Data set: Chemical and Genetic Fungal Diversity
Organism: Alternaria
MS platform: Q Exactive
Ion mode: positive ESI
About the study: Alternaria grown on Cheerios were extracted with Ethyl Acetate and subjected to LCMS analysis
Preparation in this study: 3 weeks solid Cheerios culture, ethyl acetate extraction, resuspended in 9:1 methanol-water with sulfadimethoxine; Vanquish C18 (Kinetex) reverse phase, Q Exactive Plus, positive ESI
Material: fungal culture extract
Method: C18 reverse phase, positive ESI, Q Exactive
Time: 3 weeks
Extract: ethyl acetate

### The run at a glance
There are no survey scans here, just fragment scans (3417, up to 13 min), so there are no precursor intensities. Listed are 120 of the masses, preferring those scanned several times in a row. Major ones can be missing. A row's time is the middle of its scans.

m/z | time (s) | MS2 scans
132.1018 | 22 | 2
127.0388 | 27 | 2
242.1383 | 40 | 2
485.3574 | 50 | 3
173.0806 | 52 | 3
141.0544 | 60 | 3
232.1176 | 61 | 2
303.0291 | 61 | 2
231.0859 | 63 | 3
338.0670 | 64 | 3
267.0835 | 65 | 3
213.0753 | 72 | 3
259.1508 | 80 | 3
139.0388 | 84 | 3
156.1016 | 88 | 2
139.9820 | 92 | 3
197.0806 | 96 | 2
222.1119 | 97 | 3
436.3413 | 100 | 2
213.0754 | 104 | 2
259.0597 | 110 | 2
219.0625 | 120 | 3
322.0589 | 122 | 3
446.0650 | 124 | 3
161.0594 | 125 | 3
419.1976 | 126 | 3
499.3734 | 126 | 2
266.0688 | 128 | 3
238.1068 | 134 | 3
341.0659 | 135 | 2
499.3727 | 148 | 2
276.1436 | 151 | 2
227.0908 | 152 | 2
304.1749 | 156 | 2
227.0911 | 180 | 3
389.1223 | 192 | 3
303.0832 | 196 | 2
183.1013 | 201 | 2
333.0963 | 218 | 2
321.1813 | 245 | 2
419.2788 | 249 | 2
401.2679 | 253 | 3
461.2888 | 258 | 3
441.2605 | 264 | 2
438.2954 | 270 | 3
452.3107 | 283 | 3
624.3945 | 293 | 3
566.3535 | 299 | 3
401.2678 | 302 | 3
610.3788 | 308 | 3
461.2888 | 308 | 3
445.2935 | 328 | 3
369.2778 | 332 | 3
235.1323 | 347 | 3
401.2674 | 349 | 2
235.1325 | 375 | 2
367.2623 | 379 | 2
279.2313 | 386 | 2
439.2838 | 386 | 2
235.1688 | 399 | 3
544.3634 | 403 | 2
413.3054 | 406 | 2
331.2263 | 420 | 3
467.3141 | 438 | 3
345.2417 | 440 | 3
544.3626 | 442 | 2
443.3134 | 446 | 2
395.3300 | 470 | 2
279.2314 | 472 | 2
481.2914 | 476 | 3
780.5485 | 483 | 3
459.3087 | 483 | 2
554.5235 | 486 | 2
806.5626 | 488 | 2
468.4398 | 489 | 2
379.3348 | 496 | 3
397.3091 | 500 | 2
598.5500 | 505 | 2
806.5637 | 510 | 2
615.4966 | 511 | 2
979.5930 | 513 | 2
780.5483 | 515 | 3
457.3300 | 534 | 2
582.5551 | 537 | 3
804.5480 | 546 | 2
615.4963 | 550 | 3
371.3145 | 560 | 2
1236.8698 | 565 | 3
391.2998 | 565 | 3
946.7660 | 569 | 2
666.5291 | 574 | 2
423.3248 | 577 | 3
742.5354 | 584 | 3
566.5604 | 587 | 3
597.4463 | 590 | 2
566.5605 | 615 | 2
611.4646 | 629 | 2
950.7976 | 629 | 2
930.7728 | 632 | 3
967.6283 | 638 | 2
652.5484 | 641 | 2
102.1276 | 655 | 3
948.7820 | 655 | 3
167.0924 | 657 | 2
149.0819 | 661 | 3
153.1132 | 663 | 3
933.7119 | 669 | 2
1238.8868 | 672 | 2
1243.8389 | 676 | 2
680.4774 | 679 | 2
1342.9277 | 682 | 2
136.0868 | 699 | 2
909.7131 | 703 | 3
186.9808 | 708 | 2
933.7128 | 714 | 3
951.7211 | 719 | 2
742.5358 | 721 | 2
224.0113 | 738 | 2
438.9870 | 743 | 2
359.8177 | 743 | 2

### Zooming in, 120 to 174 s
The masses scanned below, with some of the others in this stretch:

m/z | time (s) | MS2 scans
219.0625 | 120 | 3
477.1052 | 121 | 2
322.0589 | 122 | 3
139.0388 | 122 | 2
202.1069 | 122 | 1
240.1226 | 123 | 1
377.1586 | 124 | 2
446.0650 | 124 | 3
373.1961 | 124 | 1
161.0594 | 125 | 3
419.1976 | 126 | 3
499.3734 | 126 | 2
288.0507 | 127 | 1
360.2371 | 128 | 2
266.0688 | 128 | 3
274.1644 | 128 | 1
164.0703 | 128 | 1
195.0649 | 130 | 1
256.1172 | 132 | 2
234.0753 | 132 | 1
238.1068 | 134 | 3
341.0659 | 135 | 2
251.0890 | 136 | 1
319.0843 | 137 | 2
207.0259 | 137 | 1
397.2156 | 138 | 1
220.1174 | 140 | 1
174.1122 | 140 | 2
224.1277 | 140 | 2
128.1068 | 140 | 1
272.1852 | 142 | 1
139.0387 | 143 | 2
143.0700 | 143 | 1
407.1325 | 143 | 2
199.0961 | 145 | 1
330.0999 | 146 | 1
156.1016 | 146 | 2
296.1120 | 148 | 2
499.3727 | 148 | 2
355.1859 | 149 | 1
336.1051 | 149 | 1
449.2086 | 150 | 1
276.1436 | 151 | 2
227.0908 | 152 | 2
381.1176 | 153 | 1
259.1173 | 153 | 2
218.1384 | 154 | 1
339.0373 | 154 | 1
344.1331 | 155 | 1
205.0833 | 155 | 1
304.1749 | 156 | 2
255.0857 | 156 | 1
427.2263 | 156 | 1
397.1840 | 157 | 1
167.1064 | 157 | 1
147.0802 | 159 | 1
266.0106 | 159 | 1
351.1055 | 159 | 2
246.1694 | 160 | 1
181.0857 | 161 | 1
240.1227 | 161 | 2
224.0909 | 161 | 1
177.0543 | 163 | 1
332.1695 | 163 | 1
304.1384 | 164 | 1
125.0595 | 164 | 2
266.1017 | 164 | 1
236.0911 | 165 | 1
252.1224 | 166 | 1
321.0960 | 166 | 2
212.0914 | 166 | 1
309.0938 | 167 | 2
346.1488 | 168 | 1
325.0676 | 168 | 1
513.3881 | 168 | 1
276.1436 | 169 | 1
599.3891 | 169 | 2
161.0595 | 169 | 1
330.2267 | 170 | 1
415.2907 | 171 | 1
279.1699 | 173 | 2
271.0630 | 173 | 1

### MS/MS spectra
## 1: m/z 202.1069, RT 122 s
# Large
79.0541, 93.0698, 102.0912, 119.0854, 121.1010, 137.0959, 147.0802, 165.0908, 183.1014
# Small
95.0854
Tentative composition C9H16NO4+.

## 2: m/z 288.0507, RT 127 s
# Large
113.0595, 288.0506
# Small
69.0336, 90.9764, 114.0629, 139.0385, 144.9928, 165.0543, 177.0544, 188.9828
By mass alone: 139.0385 C7H7O3+, 69.0336 C4H5O+.

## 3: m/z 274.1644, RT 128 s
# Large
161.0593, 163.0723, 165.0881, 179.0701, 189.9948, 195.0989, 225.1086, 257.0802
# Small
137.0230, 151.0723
Composition C13H24NO5+; not identified further. A better scan would help confirm this.

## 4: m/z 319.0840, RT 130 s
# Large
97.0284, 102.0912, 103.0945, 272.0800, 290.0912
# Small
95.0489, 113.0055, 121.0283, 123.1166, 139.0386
Likely calcium adduct ion: CaC15H19O5+. Confidence 0.51.

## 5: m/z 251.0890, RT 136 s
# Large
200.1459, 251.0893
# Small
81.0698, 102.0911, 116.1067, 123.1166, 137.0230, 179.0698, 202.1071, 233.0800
Tentative composition C11H16NaO5+. A better scan would help confirm this.

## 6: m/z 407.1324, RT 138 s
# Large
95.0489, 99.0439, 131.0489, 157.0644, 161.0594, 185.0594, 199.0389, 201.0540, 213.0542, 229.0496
C20H23O9+; most likely C20H22O9 as [M+H]+. No structure assigned. Confidence 0.87.
Assigned peaks:
- 95.0489 C6H7O+
- 99.0439 C5H7O2+
- 131.0489 C9H7O+
- 157.0644 C11H9O+
- 161.0594 C10H9O2+
- 185.0594 C12H9O2+
- 199.0389 C12H7O3+
- 201.0540 C12H9O3+
- 213.0542 C13H9O3+ loss of C7H14O6
- 229.0496 C13H9O4+ loss of C7H14O5

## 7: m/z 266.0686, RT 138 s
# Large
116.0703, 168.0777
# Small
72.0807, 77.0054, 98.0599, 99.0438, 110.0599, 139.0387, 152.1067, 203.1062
Ranked ion formulas (unconfirmed): C9H16NO6S+, score 0.64. The first would be C9H15NO6S as [M+H]+. Under C9H16NO6S+: fragment formulas: 139.0387 C7H7O3+, 116.0703 C5H10NO2+, 110.0599 C6H8NO+, 99.0438 C5H7O2+, 98.0599 C5H8NO+, 77.0054 C2H5OS+, 72.0807 C4H10N+.

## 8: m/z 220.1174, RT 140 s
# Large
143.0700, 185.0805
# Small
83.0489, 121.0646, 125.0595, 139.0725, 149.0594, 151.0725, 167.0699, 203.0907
C9H18NO5+; most likely C9H14O5 as [M+NH4]+. No structure assigned. Confidence 0.96.
Assigned peaks:
- 83.0489 C5H7O+ loss of C4H11NO4
- 121.0646 C8H9O+
- 125.0595 C7H9O2+
- 143.0700 C7H11O3+ loss of C2H7NO2
- 149.0594 C9H9O2+
- 167.0699 C9H11O3+ loss of 2 H2O + NH3
- 185.0805 C9H13O4+ loss of H2O + NH3
- 203.0907 C9H15O5+ loss of NH3

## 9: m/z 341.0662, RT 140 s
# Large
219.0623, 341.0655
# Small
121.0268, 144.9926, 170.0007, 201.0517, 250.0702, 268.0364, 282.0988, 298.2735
C13H18NaO7S+; most likely C13H18O7S as [M+Na]+. No structure assigned. Confidence 0.91.
Assigned peaks:
- 144.9926 C3H6NaO3S+ loss of C10H12O4
- 201.0517 C10H10NaO3+ loss of C3H8O4S
- 219.0623 C10H12NaO4+ loss of C3H6O3S
- 268.0364 C10H13NaO5S+•
- 341.0655 C13H18NaO7S+ (precursor)

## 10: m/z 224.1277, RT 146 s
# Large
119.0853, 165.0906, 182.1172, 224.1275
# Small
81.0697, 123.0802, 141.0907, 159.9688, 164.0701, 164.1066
Composition C12H18NO3+; not identified further. Confidence 0.99.
Assigned peaks:
- 81.0697 C6H9+ loss of C6H9NO3
- 119.0853 C9H11+ loss of C3H7NO3
- 123.0802 C8H11O+ loss of C4H7NO2
- 141.0907 C8H13O2+ loss of C4H5NO
- 164.0701 C9H10NO2+ loss of C3H8O
- 164.1066 C10H14NO+ loss of C2H4O2
- 165.0906 C10H13O2+ loss of C2H5NO
- 182.1172 C10H16NO2+ loss of C2H2O
- 224.1275 C12H18NO3+ (precursor)

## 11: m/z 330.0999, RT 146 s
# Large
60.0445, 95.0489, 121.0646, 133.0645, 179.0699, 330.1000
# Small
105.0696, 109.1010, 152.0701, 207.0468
Composition C14H20NO6S+; not identified further. Confidence 0.95.
Assigned peaks:
- 60.0445 C2H6NO+
- 95.0489 C6H7O+
- 105.0696 C8H9+
- 109.1010 C8H13+
- 121.0646 C8H9O+
- 133.0645 C9H9O+ loss of C5H11NO5S
- 152.0701 C8H10NO2+ loss of C6H10O4S
- 179.0699 C10H11O3+ loss of C4H9NO3S
- 207.0468 C11H11O2S+ loss of C3H9NO4
- 330.1000 C14H20NO6S+ (precursor)

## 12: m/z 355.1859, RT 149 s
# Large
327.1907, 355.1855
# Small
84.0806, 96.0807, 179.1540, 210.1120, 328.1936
Composition C17H27N2O6+; not identified further. Confidence 0.99.
Assigned peaks:
- 84.0806 C5H10N+
- 96.0807 C6H10N+
- 179.1540 C11H19N2+ loss of C6H8O6
- 210.1120 C11H16NO3+ loss of C6H11NO3
- 327.1907 C16H27N2O5+ loss of CO
- 355.1855 C17H27N2O6+ (precursor)

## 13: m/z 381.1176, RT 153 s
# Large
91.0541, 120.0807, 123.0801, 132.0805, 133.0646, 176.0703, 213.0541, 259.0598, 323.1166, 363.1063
Neutral losses: H2O to 363.1063. By mass alone: 132.0805 C9H10N+, 123.0801 C8H11O+, 120.0807 C8H10N+, 91.0541 C7H7+. Possible markers: 120.0807 (phenylalanine immonium), 91.0541 (benzyl or tropylium).

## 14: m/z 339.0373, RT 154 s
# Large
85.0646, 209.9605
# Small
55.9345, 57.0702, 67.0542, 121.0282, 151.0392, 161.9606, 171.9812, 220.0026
Likely iron adduct ion: FeC11H15N4O5+. Confidence 0.61.

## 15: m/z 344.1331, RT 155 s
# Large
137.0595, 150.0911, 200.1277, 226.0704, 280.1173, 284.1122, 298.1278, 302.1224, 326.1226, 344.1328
C15H22NO8+; most likely C15H21NO8 as [M+H]+. No structure assigned. Confidence 0.84.
Assigned peaks:
- 137.0595 C8H9O2+
- 150.0911 C9H12NO+ loss of C6H10O7
- 200.1277 C10H18NO3+ loss of C5H4O5
- 226.0704 C10H12NO5+ loss of C5H10O3
- 280.1173 C14H18NO5+ loss of CH2O2 + H2O
- 284.1122 C13H18NO6+ loss of C2H4O2
- 298.1278 C14H20NO6+ loss of CH2O2
- 302.1224 C13H20NO7+ loss of C2H2O
- 326.1226 C15H20NO7+ loss of H2O
- 344.1328 C15H22NO8+ (precursor)

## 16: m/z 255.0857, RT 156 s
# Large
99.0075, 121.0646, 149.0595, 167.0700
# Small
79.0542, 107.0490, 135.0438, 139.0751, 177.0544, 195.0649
C12H15O6+; most likely C12H14O6 as [M+H]+. No structure assigned. Confidence 0.85.
Assigned peaks:
- 79.0542 C6H7+ loss of C6H8O6
- 99.0075 C4H3O3+ loss of C8H12O3
- 107.0490 C7H7O+ loss of C5H8O5
- 121.0646 C8H9O+ loss of C4H6O5
- 135.0438 C8H7O2+ loss of C4H8O4
- 139.0751 C8H11O2+ loss of C4H4O4
- 149.0595 C9H9O2+ loss of C3H6O4
- 167.0700 C9H11O3+ loss of C3H4O3
- 177.0544 C10H9O3+ loss of C2H6O3
- 195.0649 C10H11O4+ loss of C2H4O2

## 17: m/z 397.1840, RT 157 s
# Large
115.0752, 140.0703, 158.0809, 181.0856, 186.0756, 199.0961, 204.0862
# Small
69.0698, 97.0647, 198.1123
By mass alone: 158.0809 C7H12NO3+, 140.0703 C7H10NO2+, 115.0752 C6H11O2+, 97.0647 C6H9O+, 69.0698 C5H9+.

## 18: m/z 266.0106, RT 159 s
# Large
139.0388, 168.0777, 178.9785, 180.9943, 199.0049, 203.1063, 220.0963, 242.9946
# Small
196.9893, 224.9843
Likely iron adduct ion: FeC10H12NO4+. Confidence 0.82.

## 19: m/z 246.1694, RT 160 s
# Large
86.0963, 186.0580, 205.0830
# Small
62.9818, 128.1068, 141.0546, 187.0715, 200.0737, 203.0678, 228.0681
Composition C12H24NO4+; not identified further. Confidence 0.99. Likely class: Carboxylic acids and derivatives.
Assigned peaks:
- 86.0963 C5H12N+ loss of C7H12O4
- 128.1068 C7H14NO+ loss of C5H10O3

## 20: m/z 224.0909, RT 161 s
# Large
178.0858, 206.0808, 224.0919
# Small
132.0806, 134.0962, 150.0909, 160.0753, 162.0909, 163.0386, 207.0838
C11H14NO4+; most likely C11H13NO4 as [M+H]+. No structure assigned. Confidence 0.85.
Assigned peaks:
- 132.0806 C9H10N+ loss of C2H4O4
- 134.0962 C9H12N+ loss of C2H2O4
- 150.0909 C9H12NO+ loss of C2H2O3
- 160.0753 C10H10NO+ loss of CH2O2 + H2O
- 162.0909 C10H12NO+ loss of CH2O3
- 163.0386 C9H7O3+ loss of C2H7NO
- 178.0858 C10H12NO2+ loss of CH2O2
- 206.0808 C11H12NO3+ loss of H2O
- 224.0919 C11H14NO4+ (precursor)

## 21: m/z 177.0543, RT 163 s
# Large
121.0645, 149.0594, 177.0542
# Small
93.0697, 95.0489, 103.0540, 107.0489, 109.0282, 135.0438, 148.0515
Composition C10H9O3+; not identified further. Confidence 1.00.
Assigned peaks:
- 93.0697 C7H9+ loss of C3O3
- 95.0489 C6H7O+ loss of C4H2O2
- 103.0540 C8H7+ loss of C2H2O3
- 107.0489 C7H7O+ loss of C3H2O2
- 109.0282 C6H5O2+ loss of C4H4O
- 121.0645 C8H9O+ loss of C2O2
- 135.0438 C8H7O2+ loss of C2H2O
- 148.0515 C9H8O2+•
- 149.0594 C9H9O2+ loss of CO
- 177.0542 C10H9O3+ (precursor)

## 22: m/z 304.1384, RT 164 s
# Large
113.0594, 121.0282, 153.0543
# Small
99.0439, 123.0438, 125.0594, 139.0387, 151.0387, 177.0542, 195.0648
C13H22NO7+; most likely C13H18O7 as [M+NH4]+. No structure assigned. Confidence 1.00.
Assigned peaks:
- 99.0439 C5H7O2+
- 113.0594 C6H9O2+ loss of C7H13NO5
- 121.0282 C7H5O2+
- 123.0438 C7H7O2+ loss of C6H15NO5
- 125.0594 C7H9O2+ loss of C6H13NO5
- 139.0387 C7H7O3+ loss of C6H15NO4
- 151.0387 C8H7O3+
- 153.0543 C8H9O3+ loss of C5H13NO4
- 177.0542 C10H9O3+
- 195.0648 C10H11O4+

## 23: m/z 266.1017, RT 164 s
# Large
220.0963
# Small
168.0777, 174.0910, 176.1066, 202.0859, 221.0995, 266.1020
C13H16NO5+; most likely C13H15NO5 as [M+H]+. No structure assigned. Confidence 0.88.
Assigned peaks:
- 174.0910 C11H12NO+ loss of C2H4O4
- 176.1066 C11H14NO+ loss of C2H2O4
- 202.0859 C12H12NO2+ loss of CH2O2 + H2O
- 220.0963 C12H14NO3+ loss of CH2O2
- 266.1020 C13H16NO5+ (precursor)
Candidates for C13H15NO5 [M+H]+, with the chance of each:
- 14% CC1(C)CC(=O)C2=C(C1)NC=C(C(=O)O)C2C(=O)O
- 86% not listed

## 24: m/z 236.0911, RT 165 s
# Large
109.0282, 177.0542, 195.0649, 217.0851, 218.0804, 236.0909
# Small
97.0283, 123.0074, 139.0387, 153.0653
Composition C12H14NO4+; not identified further. Confidence 1.00.
Assigned peaks:
- 97.0283 C5H5O2+ loss of C7H9NO2
- 109.0282 C6H5O2+ loss of C6H9NO2
- 139.0387 C7H7O3+ loss of C5H7NO
- 177.0542 C10H9O3+ loss of C2H5NO
- 195.0649 C10H11O4+ loss of C2H3N
- 218.0804 C12H12NO3+ loss of H2O
- 236.0909 C12H14NO4+ (precursor)

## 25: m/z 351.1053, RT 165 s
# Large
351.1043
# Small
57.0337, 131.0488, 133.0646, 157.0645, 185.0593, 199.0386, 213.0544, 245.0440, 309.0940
Ranked ion formulas (unconfirmed): C15H20NaO8+, score 0.12; C11H20N4O7P+, score 0.09. Neutral losses: C2H2O to 309.0940. By mass alone: 57.0337 C3H5O+.

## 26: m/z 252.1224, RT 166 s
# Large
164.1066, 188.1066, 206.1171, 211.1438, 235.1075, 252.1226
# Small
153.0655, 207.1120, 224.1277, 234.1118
C13H18NO4+; most likely C13H17NO4 as [M+H]+. No structure assigned. Confidence 0.95. Likely class: Carboxylic acids and derivatives.
Assigned peaks:
- 164.1066 C10H14NO+ loss of C3H4O3
- 188.1066 C12H14NO+ loss of CH2O2 + H2O
- 206.1171 C12H16NO2+ loss of CH2O2
- 224.1277 C12H18NO3+ loss of CO
- 234.1118 C13H16NO3+ loss of H2O
- 252.1226 C13H18NO4+ (precursor)

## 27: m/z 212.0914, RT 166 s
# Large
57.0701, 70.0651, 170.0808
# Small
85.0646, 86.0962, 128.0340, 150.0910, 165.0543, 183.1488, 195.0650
C10H14NO4+; most likely C10H13NO4 as [M+H]+. No structure assigned. Confidence 0.83.
Assigned peaks:
- 57.0701 C4H9+ loss of C6H5NO4
- 70.0651 C4H8N+ loss of C6H6O4
- 85.0646 C5H9O+ loss of C5H5NO3
- 128.0340 C5H6NO3+ loss of C5H8O
- 150.0910 C9H12NO+ loss of CH2O3
- 165.0543 C9H9O3+ loss of CH5NO
- 170.0808 C8H12NO3+ loss of C2H2O
- 195.0650 C10H11O4+ loss of NH3

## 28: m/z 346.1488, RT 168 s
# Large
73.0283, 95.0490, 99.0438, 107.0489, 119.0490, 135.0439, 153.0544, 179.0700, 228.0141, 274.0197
C15H24NO8+; most likely C15H20O8 as [M+NH4]+. No structure assigned. Confidence 0.96.
Assigned peaks:
- 73.0283 C3H5O2+
- 95.0490 C6H7O+
- 99.0438 C5H7O2+
- 107.0489 C7H7O+
- 119.0490 C8H7O+
- 135.0439 C8H7O2+
- 153.0544 C8H9O3+ loss of C7H15NO5
- 179.0700 C10H11O3+ loss of C5H13NO5

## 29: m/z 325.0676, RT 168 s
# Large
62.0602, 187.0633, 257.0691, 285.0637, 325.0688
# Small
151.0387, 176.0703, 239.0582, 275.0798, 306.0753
Comes out with scan 22, and the two masses fit one molecule, C13H18O7, as [M+NH4]+ there and [M+K]+ here. The ion is then C13H18KO7+.

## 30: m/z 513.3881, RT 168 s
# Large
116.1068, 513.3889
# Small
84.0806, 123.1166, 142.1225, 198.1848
Composition C28H53N2O6+; not identified further. Confidence 0.99.
Assigned peaks:
- 84.0806 C5H10N+
- 116.1068 C6H14NO+
- 123.1166 C9H15+
- 142.1225 C8H16NO+
- 198.1848 C12H24NO+
- 513.3889 C28H53N2O6+ (precursor)

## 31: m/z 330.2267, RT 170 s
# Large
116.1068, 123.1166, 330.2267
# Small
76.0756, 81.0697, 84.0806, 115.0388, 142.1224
C17H32NO5+; most likely C17H31NO5 as [M+H]+. No structure assigned. Confidence 0.97. Likely class: Fatty Acyls.
Assigned peaks:
- 76.0756 C3H10NO+
- 81.0697 C6H9+
- 84.0806 C5H10N+
- 115.0388 C5H7O3+
- 116.1068 C6H14NO+
- 123.1166 C9H15+
- 142.1224 C8H16NO+ loss of C9H16O4
- 330.2267 C17H32NO5+ (precursor)
Candidates for C17H31NO5 [M+H]+, with the chance of each:
- 9% COCCN1C(C)(C)CC(OC(=O)CCCC(=O)O)CC1(C)C (in silico)
- 6% COCCN1C(C)(C)CC(OC(=O)CCC(=O)OC)CC1(C)C (in silico)
- 85% not listed

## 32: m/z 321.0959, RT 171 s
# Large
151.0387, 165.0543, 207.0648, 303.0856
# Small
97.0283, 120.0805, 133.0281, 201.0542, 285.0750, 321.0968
Composition C16H17O7+; not identified further. Confidence 1.00.
Assigned peaks:
- 97.0283 C5H5O2+
- 133.0281 C8H5O2+ loss of C8H12O5
- 151.0387 C8H7O3+ loss of C8H10O4
- 165.0543 C9H9O3+ loss of C7H8O4
- 201.0542 C12H9O3+ loss of C4H8O4
- 207.0648 C11H11O4+ loss of C5H6O3
- 285.0750 C16H13O5+ loss of 2 H2O
- 303.0856 C16H15O6+ loss of H2O
- 321.0968 C16H17O7+ (precursor)

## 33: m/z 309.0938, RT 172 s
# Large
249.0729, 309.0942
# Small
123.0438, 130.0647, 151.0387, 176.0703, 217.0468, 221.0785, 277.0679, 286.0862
Comes out with scan 22, and the two masses fit one molecule, C13H18O7, as [M+NH4]+ there and [M+Na]+ here. That would make the ion C13H18NaO7+.
Assigned peaks:
- 123.0438 C7H7O2+ loss of C6H11NaO5
- 151.0387 C8H7O3+ loss of C5H11NaO4
- 217.0468 C10H10NaO4+ loss of C3H8O3
- 221.0785 C10H14NaO4+ loss of C3H4O3
- 249.0729 C11H14NaO5+ loss of C2H4O2
- 277.0679 C12H14NaO6+ loss of CH4O
- 309.0942 C13H18NaO7+ (precursor)

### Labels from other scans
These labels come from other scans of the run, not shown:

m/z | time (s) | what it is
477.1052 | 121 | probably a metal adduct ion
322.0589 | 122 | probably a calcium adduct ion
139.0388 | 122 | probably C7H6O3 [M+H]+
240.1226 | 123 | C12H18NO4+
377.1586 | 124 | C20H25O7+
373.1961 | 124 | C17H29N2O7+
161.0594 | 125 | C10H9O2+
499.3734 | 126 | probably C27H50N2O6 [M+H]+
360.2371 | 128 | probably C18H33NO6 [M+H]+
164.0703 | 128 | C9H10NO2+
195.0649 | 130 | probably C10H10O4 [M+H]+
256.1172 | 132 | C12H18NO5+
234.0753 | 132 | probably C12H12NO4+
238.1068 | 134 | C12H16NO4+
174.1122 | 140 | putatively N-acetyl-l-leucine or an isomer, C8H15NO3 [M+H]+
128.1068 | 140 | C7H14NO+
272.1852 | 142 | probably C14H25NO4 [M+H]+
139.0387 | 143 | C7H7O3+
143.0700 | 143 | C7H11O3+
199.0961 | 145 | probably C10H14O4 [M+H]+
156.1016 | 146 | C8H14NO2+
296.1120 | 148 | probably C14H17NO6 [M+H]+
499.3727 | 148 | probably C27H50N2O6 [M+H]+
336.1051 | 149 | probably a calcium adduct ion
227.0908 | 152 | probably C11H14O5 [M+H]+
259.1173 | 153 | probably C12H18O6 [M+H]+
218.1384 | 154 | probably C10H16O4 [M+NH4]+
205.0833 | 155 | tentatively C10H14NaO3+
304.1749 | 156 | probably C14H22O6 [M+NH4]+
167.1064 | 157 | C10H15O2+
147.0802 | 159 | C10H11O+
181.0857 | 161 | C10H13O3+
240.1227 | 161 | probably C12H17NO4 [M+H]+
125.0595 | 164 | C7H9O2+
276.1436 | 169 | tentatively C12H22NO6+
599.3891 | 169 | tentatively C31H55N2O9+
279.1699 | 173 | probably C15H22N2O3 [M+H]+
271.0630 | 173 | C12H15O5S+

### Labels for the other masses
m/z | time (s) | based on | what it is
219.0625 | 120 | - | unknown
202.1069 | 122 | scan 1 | tentatively C9H16NO4+
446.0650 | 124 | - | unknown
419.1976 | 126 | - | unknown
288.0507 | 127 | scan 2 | unknown
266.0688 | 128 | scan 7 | unknown
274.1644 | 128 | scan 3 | probably C13H24NO5+
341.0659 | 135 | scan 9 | probably C13H18O7S [M+Na]+
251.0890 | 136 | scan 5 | tentatively C11H16NaO5+
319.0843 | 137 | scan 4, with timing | probably [M+H]+ of the molecule that gives 341.0659 (C13H18O7S)
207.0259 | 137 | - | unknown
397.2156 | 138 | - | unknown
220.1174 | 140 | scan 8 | probably C9H14O5 [M+NH4]+
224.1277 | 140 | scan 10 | C12H18NO3+
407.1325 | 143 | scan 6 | probably C20H22O9 [M+H]+
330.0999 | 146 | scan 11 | C14H20NO6S+
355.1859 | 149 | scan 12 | C17H27N2O6+
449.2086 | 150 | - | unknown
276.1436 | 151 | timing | probably [M+NH4]+ of the molecule that gives 259.1173 (C12H18O6)
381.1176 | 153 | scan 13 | unknown
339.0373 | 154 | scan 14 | probably an iron adduct ion
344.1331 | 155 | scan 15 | probably C15H21NO8 [M+H]+
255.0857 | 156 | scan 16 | probably C12H14O6 [M+H]+
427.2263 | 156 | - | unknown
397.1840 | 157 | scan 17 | unknown
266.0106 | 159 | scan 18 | probably an iron adduct ion
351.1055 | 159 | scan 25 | unknown
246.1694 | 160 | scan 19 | C12H24NO4+
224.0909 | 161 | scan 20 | probably C11H13NO4 [M+H]+
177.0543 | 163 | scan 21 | C10H9O3+
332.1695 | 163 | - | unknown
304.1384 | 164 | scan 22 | probably C13H18O7 [M+NH4]+
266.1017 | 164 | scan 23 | probably C13H15NO5 [M+H]+
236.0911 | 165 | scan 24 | C12H14NO4+
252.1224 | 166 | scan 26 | probably C13H17NO4 [M+H]+
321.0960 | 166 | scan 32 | C16H17O7+
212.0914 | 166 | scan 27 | probably C10H13NO4 [M+H]+
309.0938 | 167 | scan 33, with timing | probably [M+Na]+ of the molecule that gives 304.1384 (C13H18O7)
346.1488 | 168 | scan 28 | probably C15H20O8 [M+NH4]+
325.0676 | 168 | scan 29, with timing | probably [M+K]+ of the molecule that gives 304.1384 (C13H18O7)
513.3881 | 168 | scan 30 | C28H53N2O6+
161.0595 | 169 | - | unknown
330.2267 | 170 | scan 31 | probably C17H31NO5 [M+H]+
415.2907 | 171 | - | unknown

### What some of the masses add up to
- At 135 s, 2 masses probably come from one molecule, C13H18O7S: 341.0659 [M+Na]+ and 319.0843 [M+H]+.
- At 153 s, 2 masses probably come from one molecule, C12H18O6: 259.1173 [M+H]+ and 276.1436 [M+NH4]+.
- At 164 s, 3 masses probably come from one molecule, C13H18O7: 304.1384 [M+NH4]+, 309.0938 [M+Na]+ and 325.0676 [M+K]+.